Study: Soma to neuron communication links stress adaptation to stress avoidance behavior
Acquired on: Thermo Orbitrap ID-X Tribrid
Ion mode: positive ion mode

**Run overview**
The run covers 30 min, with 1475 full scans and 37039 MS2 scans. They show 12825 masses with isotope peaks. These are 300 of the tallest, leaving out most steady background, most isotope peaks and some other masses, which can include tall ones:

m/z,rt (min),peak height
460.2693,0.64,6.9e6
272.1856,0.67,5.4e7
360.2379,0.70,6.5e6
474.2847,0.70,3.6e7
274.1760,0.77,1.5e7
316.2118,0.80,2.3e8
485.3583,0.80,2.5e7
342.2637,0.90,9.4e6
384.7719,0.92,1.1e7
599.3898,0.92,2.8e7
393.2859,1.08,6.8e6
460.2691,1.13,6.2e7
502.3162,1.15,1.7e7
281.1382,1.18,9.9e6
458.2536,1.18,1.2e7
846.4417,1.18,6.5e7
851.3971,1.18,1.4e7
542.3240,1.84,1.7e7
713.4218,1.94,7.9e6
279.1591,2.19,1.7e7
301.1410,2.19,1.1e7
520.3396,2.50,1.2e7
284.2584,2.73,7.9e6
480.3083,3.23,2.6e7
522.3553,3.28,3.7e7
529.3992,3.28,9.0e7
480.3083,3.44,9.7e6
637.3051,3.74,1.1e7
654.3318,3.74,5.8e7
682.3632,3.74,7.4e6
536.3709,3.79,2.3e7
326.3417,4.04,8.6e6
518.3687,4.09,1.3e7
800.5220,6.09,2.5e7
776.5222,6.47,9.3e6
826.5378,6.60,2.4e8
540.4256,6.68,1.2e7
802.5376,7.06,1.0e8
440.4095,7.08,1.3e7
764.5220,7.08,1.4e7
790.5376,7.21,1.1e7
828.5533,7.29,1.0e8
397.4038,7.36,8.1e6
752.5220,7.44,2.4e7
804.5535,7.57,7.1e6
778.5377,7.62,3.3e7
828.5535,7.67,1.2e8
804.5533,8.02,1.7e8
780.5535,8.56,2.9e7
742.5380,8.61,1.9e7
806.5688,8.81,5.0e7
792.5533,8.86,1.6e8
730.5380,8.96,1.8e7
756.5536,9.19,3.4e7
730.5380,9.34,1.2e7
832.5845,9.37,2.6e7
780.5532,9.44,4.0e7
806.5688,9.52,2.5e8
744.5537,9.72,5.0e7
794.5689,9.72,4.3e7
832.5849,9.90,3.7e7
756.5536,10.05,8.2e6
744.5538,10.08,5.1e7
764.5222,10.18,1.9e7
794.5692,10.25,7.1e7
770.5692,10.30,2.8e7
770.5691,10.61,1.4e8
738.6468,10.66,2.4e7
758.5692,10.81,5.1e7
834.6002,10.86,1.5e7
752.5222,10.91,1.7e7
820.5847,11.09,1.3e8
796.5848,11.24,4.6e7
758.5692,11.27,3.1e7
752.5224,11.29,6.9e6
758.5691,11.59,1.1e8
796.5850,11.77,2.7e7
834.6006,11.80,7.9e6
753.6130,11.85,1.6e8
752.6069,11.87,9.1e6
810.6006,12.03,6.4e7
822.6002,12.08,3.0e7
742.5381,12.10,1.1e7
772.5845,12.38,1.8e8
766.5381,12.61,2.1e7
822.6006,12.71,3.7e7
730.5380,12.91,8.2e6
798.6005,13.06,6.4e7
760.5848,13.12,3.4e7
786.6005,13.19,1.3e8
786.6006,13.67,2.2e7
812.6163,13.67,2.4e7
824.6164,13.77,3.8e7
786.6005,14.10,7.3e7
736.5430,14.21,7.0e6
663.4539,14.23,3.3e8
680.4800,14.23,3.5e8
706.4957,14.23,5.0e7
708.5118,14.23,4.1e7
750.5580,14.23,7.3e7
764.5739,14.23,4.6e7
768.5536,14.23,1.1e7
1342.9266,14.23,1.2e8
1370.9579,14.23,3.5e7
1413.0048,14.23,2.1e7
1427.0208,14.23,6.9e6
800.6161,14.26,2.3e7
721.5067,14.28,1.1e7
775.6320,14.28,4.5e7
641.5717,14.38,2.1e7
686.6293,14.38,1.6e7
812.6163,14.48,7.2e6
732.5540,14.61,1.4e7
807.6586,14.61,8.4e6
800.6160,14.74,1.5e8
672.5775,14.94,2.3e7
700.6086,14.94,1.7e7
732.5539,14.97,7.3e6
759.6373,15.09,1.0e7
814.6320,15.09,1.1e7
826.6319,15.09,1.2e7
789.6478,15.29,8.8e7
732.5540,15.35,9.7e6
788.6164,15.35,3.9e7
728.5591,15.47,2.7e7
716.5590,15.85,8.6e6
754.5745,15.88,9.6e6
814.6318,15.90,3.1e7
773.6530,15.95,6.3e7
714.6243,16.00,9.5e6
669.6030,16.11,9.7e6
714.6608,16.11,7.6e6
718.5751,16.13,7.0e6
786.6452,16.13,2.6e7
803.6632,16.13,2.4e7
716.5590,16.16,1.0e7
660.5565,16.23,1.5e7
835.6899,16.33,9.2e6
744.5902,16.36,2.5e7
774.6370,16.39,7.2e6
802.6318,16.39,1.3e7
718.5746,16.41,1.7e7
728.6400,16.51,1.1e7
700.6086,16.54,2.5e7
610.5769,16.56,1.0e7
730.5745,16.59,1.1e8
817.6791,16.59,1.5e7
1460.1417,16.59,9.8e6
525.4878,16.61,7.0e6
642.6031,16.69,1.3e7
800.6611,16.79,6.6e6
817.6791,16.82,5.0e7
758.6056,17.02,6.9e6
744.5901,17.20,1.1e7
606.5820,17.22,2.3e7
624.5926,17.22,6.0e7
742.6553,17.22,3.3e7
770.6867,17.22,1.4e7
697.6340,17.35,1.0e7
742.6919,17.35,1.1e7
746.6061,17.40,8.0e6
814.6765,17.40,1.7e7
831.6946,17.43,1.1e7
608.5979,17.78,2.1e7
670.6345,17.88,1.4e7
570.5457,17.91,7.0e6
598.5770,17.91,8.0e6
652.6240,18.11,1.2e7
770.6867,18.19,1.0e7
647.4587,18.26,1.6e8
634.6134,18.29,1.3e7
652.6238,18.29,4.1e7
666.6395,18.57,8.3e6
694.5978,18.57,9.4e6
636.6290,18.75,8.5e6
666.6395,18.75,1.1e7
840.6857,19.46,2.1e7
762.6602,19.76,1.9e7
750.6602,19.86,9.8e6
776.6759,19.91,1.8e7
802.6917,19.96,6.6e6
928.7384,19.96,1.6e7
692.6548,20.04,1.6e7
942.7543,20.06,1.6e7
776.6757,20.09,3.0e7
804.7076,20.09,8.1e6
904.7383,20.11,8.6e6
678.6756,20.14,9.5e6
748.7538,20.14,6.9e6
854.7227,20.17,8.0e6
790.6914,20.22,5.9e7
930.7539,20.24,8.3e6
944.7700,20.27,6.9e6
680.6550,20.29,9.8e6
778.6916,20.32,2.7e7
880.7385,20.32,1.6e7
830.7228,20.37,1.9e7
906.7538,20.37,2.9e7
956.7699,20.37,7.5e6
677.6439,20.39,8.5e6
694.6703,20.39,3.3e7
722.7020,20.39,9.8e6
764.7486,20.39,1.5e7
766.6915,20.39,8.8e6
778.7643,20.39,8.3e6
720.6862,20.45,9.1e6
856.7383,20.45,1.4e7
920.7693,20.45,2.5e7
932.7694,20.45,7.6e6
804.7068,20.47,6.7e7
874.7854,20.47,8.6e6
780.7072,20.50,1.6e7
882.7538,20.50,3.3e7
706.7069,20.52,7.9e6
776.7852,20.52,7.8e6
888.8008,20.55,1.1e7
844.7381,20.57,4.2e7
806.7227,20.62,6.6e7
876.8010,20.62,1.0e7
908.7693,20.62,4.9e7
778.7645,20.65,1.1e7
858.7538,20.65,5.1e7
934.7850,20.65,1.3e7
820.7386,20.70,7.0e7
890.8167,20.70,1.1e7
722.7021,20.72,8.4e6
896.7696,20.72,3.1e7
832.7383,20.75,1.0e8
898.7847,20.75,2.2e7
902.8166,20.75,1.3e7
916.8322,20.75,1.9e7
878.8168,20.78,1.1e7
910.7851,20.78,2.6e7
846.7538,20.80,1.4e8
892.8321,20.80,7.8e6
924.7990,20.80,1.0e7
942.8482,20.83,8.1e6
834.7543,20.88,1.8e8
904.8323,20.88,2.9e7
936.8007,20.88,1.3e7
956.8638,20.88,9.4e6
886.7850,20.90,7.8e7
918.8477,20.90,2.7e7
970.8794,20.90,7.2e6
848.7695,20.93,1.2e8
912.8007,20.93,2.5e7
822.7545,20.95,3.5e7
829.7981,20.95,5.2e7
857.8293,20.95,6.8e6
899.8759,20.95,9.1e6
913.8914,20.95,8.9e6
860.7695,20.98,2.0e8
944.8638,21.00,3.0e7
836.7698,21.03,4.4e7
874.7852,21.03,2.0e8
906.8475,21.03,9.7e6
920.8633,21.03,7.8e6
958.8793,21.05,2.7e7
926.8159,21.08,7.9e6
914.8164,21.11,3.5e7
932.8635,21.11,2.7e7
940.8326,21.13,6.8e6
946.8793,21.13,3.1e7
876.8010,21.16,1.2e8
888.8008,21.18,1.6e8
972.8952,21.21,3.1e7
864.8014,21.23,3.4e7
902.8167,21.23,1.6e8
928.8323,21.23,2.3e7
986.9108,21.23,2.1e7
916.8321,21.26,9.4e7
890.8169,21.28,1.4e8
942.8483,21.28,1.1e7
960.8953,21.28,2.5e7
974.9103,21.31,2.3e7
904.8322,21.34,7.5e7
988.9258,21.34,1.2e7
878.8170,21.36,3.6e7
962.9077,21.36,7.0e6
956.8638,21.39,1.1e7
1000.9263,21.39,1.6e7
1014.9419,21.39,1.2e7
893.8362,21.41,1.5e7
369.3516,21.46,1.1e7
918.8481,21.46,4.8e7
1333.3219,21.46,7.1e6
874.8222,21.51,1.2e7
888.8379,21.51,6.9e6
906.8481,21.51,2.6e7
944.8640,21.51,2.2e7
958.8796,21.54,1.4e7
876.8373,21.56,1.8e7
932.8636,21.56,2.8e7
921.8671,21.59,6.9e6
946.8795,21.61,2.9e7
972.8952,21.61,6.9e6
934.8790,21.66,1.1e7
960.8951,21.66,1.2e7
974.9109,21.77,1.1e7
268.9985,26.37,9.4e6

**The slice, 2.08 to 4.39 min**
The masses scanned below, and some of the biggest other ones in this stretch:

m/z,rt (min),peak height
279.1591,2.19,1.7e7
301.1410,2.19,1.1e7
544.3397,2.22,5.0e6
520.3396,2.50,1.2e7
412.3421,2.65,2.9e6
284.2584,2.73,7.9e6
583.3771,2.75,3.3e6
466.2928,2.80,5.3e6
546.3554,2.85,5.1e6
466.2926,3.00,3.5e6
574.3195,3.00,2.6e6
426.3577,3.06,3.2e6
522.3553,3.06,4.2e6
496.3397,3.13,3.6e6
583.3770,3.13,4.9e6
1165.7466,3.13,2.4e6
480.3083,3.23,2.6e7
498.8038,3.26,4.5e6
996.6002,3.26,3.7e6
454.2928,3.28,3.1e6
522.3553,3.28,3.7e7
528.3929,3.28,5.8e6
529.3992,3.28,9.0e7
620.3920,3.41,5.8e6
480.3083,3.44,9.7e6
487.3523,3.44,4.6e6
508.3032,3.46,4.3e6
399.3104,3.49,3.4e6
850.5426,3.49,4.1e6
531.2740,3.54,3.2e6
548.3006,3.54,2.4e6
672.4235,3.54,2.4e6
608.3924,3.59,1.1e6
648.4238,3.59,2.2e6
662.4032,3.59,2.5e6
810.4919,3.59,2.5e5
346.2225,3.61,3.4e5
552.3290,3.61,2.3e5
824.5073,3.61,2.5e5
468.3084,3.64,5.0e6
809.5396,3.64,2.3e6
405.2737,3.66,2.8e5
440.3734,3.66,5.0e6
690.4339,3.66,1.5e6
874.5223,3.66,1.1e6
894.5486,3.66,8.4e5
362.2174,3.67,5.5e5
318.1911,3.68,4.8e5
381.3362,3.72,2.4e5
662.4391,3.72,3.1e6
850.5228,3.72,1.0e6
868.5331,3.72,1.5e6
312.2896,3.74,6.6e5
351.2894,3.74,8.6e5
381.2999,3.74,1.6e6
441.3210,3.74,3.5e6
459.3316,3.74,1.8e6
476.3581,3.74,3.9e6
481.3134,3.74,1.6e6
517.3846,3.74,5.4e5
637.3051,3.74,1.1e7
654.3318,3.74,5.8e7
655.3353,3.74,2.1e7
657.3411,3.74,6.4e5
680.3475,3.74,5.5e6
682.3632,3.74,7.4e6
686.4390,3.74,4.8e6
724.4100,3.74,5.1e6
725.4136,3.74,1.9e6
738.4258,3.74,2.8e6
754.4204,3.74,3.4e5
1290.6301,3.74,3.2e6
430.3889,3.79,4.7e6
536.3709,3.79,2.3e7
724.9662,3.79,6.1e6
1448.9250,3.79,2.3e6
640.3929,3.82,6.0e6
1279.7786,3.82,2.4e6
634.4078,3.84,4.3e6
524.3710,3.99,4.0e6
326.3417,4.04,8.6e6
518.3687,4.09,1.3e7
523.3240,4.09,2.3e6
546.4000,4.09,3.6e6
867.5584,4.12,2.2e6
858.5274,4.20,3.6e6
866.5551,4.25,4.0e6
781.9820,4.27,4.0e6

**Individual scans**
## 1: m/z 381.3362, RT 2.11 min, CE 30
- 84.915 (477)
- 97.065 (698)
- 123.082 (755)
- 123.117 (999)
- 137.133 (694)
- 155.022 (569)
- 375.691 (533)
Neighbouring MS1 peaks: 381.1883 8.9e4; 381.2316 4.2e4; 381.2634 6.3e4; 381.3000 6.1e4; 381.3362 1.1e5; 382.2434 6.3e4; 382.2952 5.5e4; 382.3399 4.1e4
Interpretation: Best ion formula, uncertain: C24H45O3+. The spectrum may be mixed.
Possible structures for C24H44O3 [M+H]+ (probability): 1-octadeca-8,11-dienoxy-3-prop-2-enoxypropan-2-ol, C=CCOCC(O)COCCCCCCCC=CCC=CCCCCCC (0.08) | [(1Z)-2-ethoxybuta-1,3-dienyl] octadecanoate, C=CC(=COC(=O)CCCCCCCCCCCCCCCCC)OCC (0.03) | CCCCCCCCCCC=CCC=CCCCC(C)C1OCC(CO)O1 (0.03) | none of these (0.86)
Assigned peaks: 137.133: C10H17+ | 123.117: C9H15+ | 97.065: C6H9O+

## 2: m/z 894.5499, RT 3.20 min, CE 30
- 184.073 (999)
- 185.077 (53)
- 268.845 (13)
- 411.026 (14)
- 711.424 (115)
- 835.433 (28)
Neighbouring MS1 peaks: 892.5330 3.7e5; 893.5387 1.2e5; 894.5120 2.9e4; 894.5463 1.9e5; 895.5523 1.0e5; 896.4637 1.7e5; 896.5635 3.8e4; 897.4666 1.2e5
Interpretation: Best ion formula, uncertain: C48H81NO12P+.
Possible structures for C48H80NO12P [M+H]+ (probability): CCC=CCC(O)C=CC=CC=CC=CC(O)C(O)CCCC(=O)OC(COC(=O)CCCCCCCCc1oc(CCCCC)c(C)c1C)COP(=O)([O-])OCC[N+](C)(C)C (0.11) | none of these (0.89)
Assigned peaks: 184.073: C5H15NO4P+

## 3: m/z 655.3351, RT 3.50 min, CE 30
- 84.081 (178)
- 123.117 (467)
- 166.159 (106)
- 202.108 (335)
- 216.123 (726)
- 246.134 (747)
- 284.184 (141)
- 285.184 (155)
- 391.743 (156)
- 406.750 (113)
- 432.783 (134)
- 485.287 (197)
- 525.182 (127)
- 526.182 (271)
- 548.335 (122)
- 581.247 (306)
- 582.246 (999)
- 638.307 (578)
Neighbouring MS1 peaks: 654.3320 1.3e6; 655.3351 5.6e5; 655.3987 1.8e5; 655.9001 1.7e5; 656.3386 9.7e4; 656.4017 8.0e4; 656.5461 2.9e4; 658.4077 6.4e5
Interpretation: Candidate ion formulas, none certain: C37H48N2NaO7+, score 0.35; C24H56N4O12PS+, score 0.33. Losses from the precursor: NH3 to 638.307. Small ions: 166.159 C11H20N+, 123.117 C9H15+, 84.081 C5H10N+. Often a marker: 84.081 (lysine or pipecolate immonium); isomers are possible.

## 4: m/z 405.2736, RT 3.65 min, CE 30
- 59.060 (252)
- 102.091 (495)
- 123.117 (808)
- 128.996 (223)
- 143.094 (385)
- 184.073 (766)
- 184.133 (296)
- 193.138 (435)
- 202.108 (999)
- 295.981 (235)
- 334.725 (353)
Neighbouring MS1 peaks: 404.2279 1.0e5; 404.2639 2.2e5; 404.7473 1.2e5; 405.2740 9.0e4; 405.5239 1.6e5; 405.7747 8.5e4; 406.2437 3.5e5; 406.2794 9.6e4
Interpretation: Small ions: 123.117 C9H15+, 102.091 C5H12NO+, 59.060 C2H7N2+. The spectrum may be mixed.

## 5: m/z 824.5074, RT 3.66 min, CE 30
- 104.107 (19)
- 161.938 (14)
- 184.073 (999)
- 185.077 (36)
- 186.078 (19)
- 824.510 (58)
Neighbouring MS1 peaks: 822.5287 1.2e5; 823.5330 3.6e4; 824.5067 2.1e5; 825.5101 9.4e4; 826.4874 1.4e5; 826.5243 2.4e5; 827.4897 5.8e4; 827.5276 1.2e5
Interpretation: Best ion formula, uncertain: C44H75NO11P+.
Possible structures for C44H74NO11P [M+H]+ (probability): CCC=CCC=CCC=CCC=CCCCCC(=O)OCC(COP(=O)([O-])OCC[N+](C)(C)C)OC(=O)CC=CCC1C(O)CC(O)C1C=CC(O)CCCCC (0.09) | CCC=CCC=CCC=CCC=CCCCCC(=O)OC(COC(=O)CC=CCC1C(O)CC(O)C1C=CC(O)CCCCC)COP(=O)([O-])OCC[N+](C)(C)C (0.08) | none of these (0.83)
Assigned peaks: 824.510: precursor | 184.073: C5H15NO4P+

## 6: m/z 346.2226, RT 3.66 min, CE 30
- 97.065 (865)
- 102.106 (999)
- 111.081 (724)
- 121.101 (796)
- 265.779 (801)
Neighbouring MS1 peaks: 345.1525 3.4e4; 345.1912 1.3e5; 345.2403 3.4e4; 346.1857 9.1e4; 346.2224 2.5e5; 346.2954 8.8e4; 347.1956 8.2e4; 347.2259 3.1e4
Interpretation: The ion is C17H32NO6+. A better scan would help confirm this.

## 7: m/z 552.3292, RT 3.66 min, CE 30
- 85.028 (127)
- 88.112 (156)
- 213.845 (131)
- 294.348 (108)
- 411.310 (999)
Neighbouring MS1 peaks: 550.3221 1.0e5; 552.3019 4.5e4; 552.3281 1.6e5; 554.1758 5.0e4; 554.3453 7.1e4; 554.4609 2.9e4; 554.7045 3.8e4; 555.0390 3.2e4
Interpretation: Best ion formula, uncertain: C26H51NO9P+. Another ion of the same compound would help confirm this.
Assigned peaks: 411.310: C24H43O5+ | 88.112: C5H14N+ | 85.028: C4H5O2+

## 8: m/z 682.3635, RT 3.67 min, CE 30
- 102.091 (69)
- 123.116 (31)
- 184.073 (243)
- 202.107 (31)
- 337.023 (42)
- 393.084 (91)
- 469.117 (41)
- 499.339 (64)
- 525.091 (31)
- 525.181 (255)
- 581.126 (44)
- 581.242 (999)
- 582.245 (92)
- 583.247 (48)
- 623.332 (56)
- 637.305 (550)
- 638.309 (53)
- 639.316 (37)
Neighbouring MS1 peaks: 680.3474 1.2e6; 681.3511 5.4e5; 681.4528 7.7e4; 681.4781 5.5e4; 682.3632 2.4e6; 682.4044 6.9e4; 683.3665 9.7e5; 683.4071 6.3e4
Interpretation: Candidate ion formulas, none certain: C44H48N3O4+, score 0.15. Losses from the precursor: C2H7N to 637.305. Small ions: 102.091 C5H12NO+.

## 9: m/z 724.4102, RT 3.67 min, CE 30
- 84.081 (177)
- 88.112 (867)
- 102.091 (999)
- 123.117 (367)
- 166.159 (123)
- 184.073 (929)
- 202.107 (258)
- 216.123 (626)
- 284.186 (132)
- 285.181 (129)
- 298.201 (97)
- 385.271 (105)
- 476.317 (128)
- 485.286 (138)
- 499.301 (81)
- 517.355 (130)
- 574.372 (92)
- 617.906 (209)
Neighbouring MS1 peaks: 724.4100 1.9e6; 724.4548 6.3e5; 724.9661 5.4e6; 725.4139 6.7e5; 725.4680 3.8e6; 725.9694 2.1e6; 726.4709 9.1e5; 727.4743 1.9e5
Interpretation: Small ions: 166.159 C11H20N+, 123.117 C9H15+, 102.091 C5H12NO+, 88.112 C5H14N+, 84.081 C5H10N+. Often a marker: 84.081 (lysine or pipecolate immonium); isomers are possible. The spectrum may be mixed.

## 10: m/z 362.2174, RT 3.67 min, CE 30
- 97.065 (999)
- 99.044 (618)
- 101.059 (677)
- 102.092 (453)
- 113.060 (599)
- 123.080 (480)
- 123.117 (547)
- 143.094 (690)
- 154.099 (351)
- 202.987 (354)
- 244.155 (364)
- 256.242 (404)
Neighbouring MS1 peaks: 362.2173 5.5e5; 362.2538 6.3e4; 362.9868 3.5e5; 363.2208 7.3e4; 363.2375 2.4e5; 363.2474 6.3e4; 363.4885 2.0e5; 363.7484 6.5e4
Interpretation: Best ion formula, uncertain: C17H32NO7+. A better scan would help confirm this.
Assigned peaks: 123.117: C9H15+ | 123.080: C8H11O+ | 113.060: C6H9O2+ | 101.059: C5H9O2+ | 99.044: C5H7O2+ | 97.065: C6H9O+

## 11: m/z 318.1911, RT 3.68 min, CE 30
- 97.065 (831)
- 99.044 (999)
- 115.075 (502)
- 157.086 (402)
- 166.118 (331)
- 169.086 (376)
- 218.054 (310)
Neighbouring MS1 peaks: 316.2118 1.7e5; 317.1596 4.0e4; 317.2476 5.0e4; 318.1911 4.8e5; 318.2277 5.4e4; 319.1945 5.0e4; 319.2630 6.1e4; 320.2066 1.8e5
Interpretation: Likely formula C15H24O6 ([M+NH4]+, ion C15H28NO6+).
Assigned peaks: 169.086: C9H13O3+ | 157.086: C8H13O3+ | 115.075: C6H11O2+ | 99.044: C5H7O2+ | 97.065: C6H9O+

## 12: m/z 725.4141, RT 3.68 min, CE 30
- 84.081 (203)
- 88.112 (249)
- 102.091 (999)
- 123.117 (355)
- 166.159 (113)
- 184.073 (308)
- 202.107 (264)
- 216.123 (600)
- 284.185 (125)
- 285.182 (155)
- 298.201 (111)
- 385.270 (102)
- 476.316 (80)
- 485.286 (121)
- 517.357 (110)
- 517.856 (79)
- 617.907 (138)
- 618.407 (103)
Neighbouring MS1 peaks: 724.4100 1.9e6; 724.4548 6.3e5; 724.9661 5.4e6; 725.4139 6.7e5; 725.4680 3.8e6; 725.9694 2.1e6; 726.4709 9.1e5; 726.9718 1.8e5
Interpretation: Candidate ion formulas, none certain: C42H58N2NaO7+, score 0.26. Small ions: 166.159 C11H20N+, 123.117 C9H15+, 102.091 C5H12NO+, 88.112 C5H14N+, 84.081 C5H10N+. Often a marker: 84.081 (lysine or pipecolate immonium); isomers are possible. The spectrum may be mixed.

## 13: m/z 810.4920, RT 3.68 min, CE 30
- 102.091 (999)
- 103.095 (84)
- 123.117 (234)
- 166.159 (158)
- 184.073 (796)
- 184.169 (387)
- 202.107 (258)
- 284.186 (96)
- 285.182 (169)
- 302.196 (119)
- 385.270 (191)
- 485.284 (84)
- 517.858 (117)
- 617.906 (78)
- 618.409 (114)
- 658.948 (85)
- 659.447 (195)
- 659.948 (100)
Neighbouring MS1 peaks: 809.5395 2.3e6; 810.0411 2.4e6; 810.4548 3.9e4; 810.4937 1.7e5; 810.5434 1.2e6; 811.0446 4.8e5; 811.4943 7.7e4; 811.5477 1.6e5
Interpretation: Small ions: 166.159 C11H20N+, 123.117 C9H15+, 102.091 C5H12NO+. The spectrum may be mixed.

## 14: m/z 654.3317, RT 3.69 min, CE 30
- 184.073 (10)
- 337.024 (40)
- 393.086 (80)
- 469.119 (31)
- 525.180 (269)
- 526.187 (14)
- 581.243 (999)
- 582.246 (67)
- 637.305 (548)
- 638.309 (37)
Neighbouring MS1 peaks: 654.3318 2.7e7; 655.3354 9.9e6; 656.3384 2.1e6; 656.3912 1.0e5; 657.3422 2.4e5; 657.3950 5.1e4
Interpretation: Tentatively CC(C)(C)c1ccc(OP2(=O)OCC3(CO2)COP(=O)(Oc2ccc(C(C)(C)C)cc2C(C)(C)C)OC3)c(C(C)(C)C)c1 or a related isomer (C33H50O8P2, [M+NH4]+). A better scan would help confirm this.
Possible structures for C33H50O8P2 [M+NH4]+ (probability): CC(C)(C)c1ccc(OP2(=O)OCC3(CO2)COP(=O)(Oc2ccc(C(C)(C)C)cc2C(C)(C)C)OC3)c(C(C)(C)C)c1 (0.36) | CC(C)(C)c1cccc(C(C)(C)C)c1OP1(=O)OCC2(CO1)COP(=O)(Oc1c(C(C)(C)C)cccc1C(C)(C)C)OC2 (in silico) (0.05) | none of these (0.59)
Assigned peaks: 637.305: C33H51O8P2+ (loss of NH3) | 581.243: C29H43O8P2+ (loss of C4H11N) | 525.180: C25H35O8P2+ | 393.086: C15H23O8P2+ | 337.024: C11H15O8P2+

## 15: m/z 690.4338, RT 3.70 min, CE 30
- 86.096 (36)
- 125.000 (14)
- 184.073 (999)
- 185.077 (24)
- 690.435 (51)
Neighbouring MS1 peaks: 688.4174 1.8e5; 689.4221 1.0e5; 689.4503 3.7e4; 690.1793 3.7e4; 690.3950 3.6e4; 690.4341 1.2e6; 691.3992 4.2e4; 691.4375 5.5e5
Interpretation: A weak lead: PS 29:2, C35H64NO10P, [M+H]+.
Assigned peaks: 690.435: precursor | 184.073: C5H15NO4P+

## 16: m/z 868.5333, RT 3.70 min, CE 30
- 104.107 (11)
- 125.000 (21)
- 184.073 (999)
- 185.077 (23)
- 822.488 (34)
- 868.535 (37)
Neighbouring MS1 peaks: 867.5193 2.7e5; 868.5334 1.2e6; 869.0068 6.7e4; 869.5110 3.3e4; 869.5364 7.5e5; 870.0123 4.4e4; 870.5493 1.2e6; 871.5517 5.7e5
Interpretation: Best ion formula, uncertain: C46H79NO12P+.
Assigned peaks: 868.535: precursor | 184.073: C5H15NO4P+

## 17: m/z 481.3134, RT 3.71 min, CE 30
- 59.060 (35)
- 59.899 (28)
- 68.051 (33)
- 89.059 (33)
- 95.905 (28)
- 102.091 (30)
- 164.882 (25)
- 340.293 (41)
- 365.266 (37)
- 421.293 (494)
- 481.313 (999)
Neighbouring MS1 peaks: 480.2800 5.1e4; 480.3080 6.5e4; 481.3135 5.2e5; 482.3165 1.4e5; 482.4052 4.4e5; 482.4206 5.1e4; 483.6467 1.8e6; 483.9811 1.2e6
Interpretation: Tentatively CCCCCCCCCCCCCCCC(CC(=O)OC(CO)COC(C)=O)OC(C)=O or a related isomer (C25H46O7, [M+Na]+). A better scan would help confirm this.
Possible structures for C25H46O7 [M+Na]+ (probability): CCCCCCCCCCCCCCCC(CC(=O)OC(CO)COC(C)=O)OC(C)=O (0.15) | none of these (0.85)
Assigned peaks: 481.313: precursor | 421.293: C23H42NaO5+ (loss of C2H4O2) | 365.266: C20H38NaO4+

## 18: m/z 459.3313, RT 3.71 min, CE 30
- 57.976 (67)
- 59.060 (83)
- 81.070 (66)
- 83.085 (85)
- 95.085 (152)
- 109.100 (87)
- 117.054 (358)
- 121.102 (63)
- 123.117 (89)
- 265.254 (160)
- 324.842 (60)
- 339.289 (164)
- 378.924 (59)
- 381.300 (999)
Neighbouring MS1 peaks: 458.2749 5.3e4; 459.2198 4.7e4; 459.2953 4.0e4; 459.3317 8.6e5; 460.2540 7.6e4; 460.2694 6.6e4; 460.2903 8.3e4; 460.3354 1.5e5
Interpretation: Elutes with scan 17, and together they fit one molecule, C25H46O7, as [M+Na]+ there and [M+H]+ here. That would make the ion C25H47O7+.
Possible structures for C25H46O7 [M+H]+ (probability): CCCCCCCCCCCCCCCC(CC(=O)OC(CO)COC(C)=O)OC(C)=O (0.09) | none of these (0.91)
Assigned peaks: 381.300: C23H41O4+ (loss of C2H6O3) | 339.289: C21H39O3+ | 123.117: C9H15+ | 121.102: C9H13+ | 117.054: C5H9O3+ | 109.100: C8H13+ | 95.085: C7H11+ | 83.085: C6H11+ | 81.070: C6H9+

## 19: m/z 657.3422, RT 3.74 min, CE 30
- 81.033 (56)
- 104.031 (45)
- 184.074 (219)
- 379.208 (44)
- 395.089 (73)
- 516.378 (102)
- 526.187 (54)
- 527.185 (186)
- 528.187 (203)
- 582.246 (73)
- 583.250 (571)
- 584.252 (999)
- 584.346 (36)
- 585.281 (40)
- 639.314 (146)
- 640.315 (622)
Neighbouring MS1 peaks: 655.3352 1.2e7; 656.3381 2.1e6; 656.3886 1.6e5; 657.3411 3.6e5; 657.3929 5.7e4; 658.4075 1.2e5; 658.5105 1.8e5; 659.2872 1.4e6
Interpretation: Losses from the precursor: NH3 to 640.315. Small ions: 81.033 C5H5O+.

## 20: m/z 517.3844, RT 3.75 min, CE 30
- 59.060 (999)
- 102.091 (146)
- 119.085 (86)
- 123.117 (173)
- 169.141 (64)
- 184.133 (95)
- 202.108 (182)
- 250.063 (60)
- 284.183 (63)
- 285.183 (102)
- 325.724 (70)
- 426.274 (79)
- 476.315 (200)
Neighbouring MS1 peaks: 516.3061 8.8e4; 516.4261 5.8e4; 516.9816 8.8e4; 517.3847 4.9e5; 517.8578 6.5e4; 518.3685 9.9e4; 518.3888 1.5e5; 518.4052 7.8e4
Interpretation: The ion is C27H53N2O7+. Another ion of the same compound would help confirm this.
Assigned peaks: 184.133: C10H18NO2+ | 123.117: C9H15+ | 119.085: C9H11+ | 102.091: C5H12NO+ | 59.060: C2H7N2+

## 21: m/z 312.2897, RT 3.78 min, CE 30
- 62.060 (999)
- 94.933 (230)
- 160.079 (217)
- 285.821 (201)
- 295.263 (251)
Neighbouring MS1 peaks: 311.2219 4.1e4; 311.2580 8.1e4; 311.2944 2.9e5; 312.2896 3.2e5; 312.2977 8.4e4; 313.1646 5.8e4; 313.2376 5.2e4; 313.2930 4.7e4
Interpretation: Fragments are those of a N-acylethanolamine. Mass fits NAE 17:1, C19H37NO2, as [M+H]+. The chain is known only by its carbons and double bonds.
Assigned peaks: 295.263: C19H35O2+ (loss of NH3) | 62.060: C2H8NO+

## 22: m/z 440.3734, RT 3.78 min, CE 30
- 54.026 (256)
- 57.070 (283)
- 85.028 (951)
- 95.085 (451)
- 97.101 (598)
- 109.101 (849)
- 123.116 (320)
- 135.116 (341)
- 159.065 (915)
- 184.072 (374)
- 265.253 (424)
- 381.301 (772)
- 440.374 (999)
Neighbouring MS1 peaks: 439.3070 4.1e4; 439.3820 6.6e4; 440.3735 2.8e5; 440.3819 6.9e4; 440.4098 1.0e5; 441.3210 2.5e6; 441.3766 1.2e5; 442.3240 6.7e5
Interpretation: The ion is best explained as C26H50NO4+.
Assigned peaks: 440.374: precursor | 265.253: C18H33O+ | 159.065: C7H11O4+ | 135.116: C10H15+ | 123.116: C9H15+ | 109.101: C8H13+ | 97.101: C7H13+ | 95.085: C7H11+ | 85.028: C4H5O2+ | 57.070: C4H9+

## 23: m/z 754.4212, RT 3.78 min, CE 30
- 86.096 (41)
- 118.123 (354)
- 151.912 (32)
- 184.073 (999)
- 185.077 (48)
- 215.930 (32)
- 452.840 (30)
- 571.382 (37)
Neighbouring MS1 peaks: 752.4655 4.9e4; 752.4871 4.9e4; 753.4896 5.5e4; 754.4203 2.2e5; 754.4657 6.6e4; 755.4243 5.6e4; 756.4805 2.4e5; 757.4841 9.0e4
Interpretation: Small ions: 118.123 C6H16NO+.

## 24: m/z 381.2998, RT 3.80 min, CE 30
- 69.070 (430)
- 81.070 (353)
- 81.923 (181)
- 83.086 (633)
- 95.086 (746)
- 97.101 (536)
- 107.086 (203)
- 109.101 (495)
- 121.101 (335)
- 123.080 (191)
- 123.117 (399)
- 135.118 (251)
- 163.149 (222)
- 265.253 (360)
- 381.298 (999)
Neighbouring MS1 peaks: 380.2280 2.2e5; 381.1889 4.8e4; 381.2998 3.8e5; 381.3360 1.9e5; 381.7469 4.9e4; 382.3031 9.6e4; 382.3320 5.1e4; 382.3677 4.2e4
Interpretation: The ion is C23H41O4+.
Assigned peaks: 381.298: precursor | 265.253: C18H33O+ | 163.149: C12H19+ | 135.118: C10H15+ | 123.117: C9H15+ | 123.080: C8H11O+ | 121.101: C9H13+ | 109.101: C8H13+ | 107.086: C8H11+ | 97.101: C7H13+ | 95.086: C7H11+ | 83.086: C6H11+ | 81.070: C6H9+ | 69.070: C5H9+

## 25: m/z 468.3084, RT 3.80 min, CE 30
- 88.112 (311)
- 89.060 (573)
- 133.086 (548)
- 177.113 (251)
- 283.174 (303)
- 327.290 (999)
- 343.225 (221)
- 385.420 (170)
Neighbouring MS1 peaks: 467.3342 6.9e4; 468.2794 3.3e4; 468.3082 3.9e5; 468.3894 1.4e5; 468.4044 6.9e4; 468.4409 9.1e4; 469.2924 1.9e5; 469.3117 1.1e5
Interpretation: LPE 17:0, C22H46NO7P, [M+H]+; lysophosphatidylethanolamine by its class-specific fragments.
Assigned peaks: 133.086: C6H13O3+ | 89.060: C4H9O2+ | 88.112: C5H14N+

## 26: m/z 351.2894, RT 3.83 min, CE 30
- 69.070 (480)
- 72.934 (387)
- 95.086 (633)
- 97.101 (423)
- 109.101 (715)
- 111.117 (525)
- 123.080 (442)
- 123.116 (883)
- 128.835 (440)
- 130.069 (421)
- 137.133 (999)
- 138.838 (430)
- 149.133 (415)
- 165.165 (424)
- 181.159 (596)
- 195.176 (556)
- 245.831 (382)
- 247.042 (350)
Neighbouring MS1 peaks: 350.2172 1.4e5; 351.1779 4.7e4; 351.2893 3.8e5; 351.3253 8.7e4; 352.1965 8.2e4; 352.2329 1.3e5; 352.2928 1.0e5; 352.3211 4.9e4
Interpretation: The ion is C22H39O3+.
Possible structures for C22H38O3 [M+H]+ (probability): 3-[(E)-octadec-1-enyl]oxolane-2,5-dione, CCCCCCCCCCCCCCCCC=CC1CC(=O)OC1=O (0.17) | 3-[(E)-octadec-2-enyl]oxolane-2,5-dione, CCCCCCCCCCCCCCCC=CCC1CC(=O)OC1=O (0.06) | Tornabeatin A, CCCCCCC=CCCCCCCCC=C1CC(C)(CO)OC1=O (0.06) | 3-(16-methylheptadec-10-enyl)oxolane-2,5-dione, CC(C)CCCCC=CCCCCCCCCCC1CC(=O)OC1=O (0.05) | none of these (0.66)
Assigned peaks: 181.159: C12H21O+ | 149.133: C11H17+ | 137.133: C10H17+ | 123.116: C9H15+ | 123.080: C8H11O+ | 111.117: C8H15+ | 109.101: C8H13+ | 97.101: C7H13+ | 95.086: C7H11+ | 69.070: C5H9+

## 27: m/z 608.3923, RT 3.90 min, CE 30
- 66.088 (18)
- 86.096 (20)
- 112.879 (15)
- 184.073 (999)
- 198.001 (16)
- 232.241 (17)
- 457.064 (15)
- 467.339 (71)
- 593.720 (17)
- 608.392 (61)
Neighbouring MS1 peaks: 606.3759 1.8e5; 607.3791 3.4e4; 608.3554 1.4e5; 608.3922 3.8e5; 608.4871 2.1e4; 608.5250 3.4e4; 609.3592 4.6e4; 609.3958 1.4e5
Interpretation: The ion is C30H59NO9P+. Class: Glycerophospholipids.
Assigned peaks: 608.392: precursor | 184.073: C5H15NO4P+

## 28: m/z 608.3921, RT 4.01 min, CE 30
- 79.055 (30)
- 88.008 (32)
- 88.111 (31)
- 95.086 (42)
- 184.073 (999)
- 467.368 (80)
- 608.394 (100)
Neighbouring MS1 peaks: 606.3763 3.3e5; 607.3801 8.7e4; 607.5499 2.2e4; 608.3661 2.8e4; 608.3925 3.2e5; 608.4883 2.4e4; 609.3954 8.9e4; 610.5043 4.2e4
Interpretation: The ion is C30H59NO9P+. Class: Glycerophospholipids.
Assigned peaks: 608.394: precursor | 184.073: C5H15NO4P+ | 95.086: C7H11+

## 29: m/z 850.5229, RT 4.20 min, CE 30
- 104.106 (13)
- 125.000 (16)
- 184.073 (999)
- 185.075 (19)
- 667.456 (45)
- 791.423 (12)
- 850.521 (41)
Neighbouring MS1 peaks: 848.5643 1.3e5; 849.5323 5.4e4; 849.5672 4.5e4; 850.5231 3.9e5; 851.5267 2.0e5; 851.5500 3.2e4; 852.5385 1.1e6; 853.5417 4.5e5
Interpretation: Best ion formula, uncertain: C46H77NO11P+.
Assigned peaks: 850.521: precursor | 667.456: C41H63O7+ | 184.073: C5H15NO4P+

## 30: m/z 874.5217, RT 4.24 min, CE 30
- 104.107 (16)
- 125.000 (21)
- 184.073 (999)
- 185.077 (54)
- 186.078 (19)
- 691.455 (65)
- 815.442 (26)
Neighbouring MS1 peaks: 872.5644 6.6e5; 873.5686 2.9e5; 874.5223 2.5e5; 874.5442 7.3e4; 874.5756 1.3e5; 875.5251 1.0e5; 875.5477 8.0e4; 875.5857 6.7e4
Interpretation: Best ion formula, uncertain: C46H78NNaO11P+. Class: Glycerophospholipids. Another ion of the same compound would help confirm this.

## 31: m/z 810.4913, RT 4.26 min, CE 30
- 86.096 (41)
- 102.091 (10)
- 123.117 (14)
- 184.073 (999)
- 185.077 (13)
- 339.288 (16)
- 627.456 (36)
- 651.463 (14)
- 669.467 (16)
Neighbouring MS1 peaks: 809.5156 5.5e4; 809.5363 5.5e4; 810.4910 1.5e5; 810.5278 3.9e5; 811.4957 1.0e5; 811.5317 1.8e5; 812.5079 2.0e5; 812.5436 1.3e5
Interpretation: A weak lead: PS 37:6;O, C43H72NO11P, [M+H]+. The spectrum may be mixed.
Assigned peaks: 184.073: C5H15NO4P+ | 86.096: C5H12N+

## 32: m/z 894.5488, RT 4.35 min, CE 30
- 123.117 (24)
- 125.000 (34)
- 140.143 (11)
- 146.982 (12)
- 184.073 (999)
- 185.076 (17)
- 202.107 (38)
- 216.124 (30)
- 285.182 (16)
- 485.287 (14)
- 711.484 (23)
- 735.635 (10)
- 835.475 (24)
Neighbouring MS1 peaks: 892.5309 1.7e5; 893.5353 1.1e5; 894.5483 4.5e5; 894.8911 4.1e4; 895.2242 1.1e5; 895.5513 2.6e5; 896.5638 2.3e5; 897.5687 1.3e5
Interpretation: Best ion formula, uncertain: C48H81NO12P+. A better scan would help confirm this.
Assigned peaks: 184.073: C5H15NO4P+

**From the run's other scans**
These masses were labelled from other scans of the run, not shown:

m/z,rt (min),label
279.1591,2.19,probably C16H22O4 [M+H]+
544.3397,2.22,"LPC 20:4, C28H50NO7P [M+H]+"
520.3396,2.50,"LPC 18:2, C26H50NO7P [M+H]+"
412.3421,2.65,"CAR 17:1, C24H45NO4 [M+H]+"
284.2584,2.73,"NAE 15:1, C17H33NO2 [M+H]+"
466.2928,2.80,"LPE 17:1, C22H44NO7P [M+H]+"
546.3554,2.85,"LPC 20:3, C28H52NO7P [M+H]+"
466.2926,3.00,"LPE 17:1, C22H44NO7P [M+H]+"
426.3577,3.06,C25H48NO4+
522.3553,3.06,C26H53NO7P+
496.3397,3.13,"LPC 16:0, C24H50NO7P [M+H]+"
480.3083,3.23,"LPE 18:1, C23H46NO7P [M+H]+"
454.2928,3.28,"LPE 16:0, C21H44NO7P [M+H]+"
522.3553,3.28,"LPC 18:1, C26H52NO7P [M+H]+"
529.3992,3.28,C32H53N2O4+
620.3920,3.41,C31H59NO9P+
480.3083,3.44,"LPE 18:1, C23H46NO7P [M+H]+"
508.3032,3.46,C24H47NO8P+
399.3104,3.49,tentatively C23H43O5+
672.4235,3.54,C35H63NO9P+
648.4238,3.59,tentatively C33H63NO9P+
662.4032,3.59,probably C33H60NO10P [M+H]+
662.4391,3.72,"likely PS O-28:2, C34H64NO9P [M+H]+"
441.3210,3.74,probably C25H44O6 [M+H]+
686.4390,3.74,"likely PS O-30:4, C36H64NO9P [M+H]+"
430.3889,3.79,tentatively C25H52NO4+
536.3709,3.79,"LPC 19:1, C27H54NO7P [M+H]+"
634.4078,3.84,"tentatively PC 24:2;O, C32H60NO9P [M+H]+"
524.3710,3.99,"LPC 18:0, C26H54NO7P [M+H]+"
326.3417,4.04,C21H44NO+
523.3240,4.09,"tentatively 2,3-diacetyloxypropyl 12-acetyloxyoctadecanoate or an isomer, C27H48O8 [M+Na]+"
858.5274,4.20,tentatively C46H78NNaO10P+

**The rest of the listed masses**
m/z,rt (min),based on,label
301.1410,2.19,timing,probably [M+Na]+ of the molecule that gives 279.1591 (C16H22O4)
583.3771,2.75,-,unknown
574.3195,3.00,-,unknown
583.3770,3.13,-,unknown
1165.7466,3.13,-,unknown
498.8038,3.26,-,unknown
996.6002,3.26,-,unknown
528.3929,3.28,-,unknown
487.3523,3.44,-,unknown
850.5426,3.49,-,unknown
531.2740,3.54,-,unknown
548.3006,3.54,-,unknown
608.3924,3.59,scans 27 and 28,C30H59NO9P+
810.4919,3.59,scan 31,"tentatively PS 37:6;O, C43H72NO11P [M+H]+ (the spectrum may be mixed)"
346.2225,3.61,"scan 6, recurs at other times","probably C17H32NO6+ (perhaps background, or a peak's tail)"
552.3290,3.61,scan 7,tentatively C26H51NO9P+
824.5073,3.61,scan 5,tentatively C44H75NO11P+
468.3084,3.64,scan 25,"LPE 17:0, C22H46NO7P [M+H]+"
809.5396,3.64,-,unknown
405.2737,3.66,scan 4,unknown
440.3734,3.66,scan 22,C26H50NO4+
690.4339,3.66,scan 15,"tentatively PS 29:2, C35H64NO10P [M+H]+"
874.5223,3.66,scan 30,tentatively C46H78NNaO11P+
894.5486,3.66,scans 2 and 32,tentatively C48H81NO12P+
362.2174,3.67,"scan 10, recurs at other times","tentatively C17H32NO7+ (perhaps background, or a peak's tail)"
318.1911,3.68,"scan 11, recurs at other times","probably C15H24O6 [M+NH4]+ (perhaps background, or a peak's tail)"
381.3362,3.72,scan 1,tentatively C24H45O3+ (the spectrum may be mixed)
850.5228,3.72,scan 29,tentatively C46H77NO11P+
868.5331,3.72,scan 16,tentatively C46H79NO12P+
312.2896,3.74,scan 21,"NAE 17:1, C19H37NO2 [M+H]+"
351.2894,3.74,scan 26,C22H39O3+
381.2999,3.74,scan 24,C23H41O4+
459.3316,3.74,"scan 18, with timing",probably [M+H]+ of the molecule that gives 481.3134 (C25H46O7)
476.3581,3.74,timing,probably [M+NH4]+ of the molecule that gives 481.3134 (C25H46O7)
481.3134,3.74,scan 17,"tentatively CCCCCCCCCCCCCCCC(CC(=O)OC(CO)COC(C)=O)OC(C)=O or an isomer, C25H46O7 [M+Na]+"
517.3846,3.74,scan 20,probably C27H53N2O7+
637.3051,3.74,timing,"probably [M+H]+ of the molecule that gives 654.3318 (C33H50O8P2), usually a lab contaminant"
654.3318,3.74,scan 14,"tentatively CC(C)(C)c1ccc(OP2(=O)OCC3(CO2)COP(=O)(Oc2ccc(C(C)(C)C)cc2C(C)(C)C)OC3)c(C(C)(C)C)c1 or an isomer, C33H50O8P2 [M+NH4]+, usually a lab contaminant"
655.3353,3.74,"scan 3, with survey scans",probably an isotope peak of 654.3318
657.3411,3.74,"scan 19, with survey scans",probably an isotope peak of 654.3318
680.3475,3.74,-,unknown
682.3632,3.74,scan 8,unknown
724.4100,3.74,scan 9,unknown
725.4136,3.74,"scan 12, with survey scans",probably an isotope peak of 724.4100
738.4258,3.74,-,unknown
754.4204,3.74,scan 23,unknown
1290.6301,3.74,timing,"probably [2M+NH4]+ of the molecule that gives 654.3318 (C33H50O8P2), usually a lab contaminant"
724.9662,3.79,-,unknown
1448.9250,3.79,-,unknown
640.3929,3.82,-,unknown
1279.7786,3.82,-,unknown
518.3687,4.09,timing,probably [M+NH4]+ of the molecule that gives 523.3240 (C27H48O8)
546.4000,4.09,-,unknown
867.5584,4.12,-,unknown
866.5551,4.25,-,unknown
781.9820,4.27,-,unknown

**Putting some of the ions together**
- At 2.19 min, 2 masses probably come from one molecule, C16H22O4: 279.1591 [M+H]+ and 301.1410 [M+Na]+.
- At 3.74 min, 3 masses probably come from one molecule, tentatively CC(C)(C)c1ccc(OP2(=O)OCC3(CO2)COP(=O)(Oc2ccc(C(C)(C)C)cc2C(C)(C)C)OC3)c(C(C)(C)C)c1 or an isomer (C33H50O8P2), usually a lab contaminant: 654.3318 [M+NH4]+, 637.3051 [M+H]+ and 1290.6301 [2M+NH4]+.
- At 3.74 min, 3 masses probably come from one molecule, tentatively CCCCCCCCCCCCCCCC(CC(=O)OC(CO)COC(C)=O)OC(C)=O or an isomer (C25H46O7): 481.3134 [M+Na]+, 459.3316 [M+H]+ and 476.3581 [M+NH4]+.
- At 4.09 min, 2 masses probably come from one molecule, tentatively 2,3-diacetyloxypropyl 12-acetyloxyoctadecanoate or an isomer (C27H48O8): 523.3240 [M+Na]+ and 518.3687 [M+NH4]+.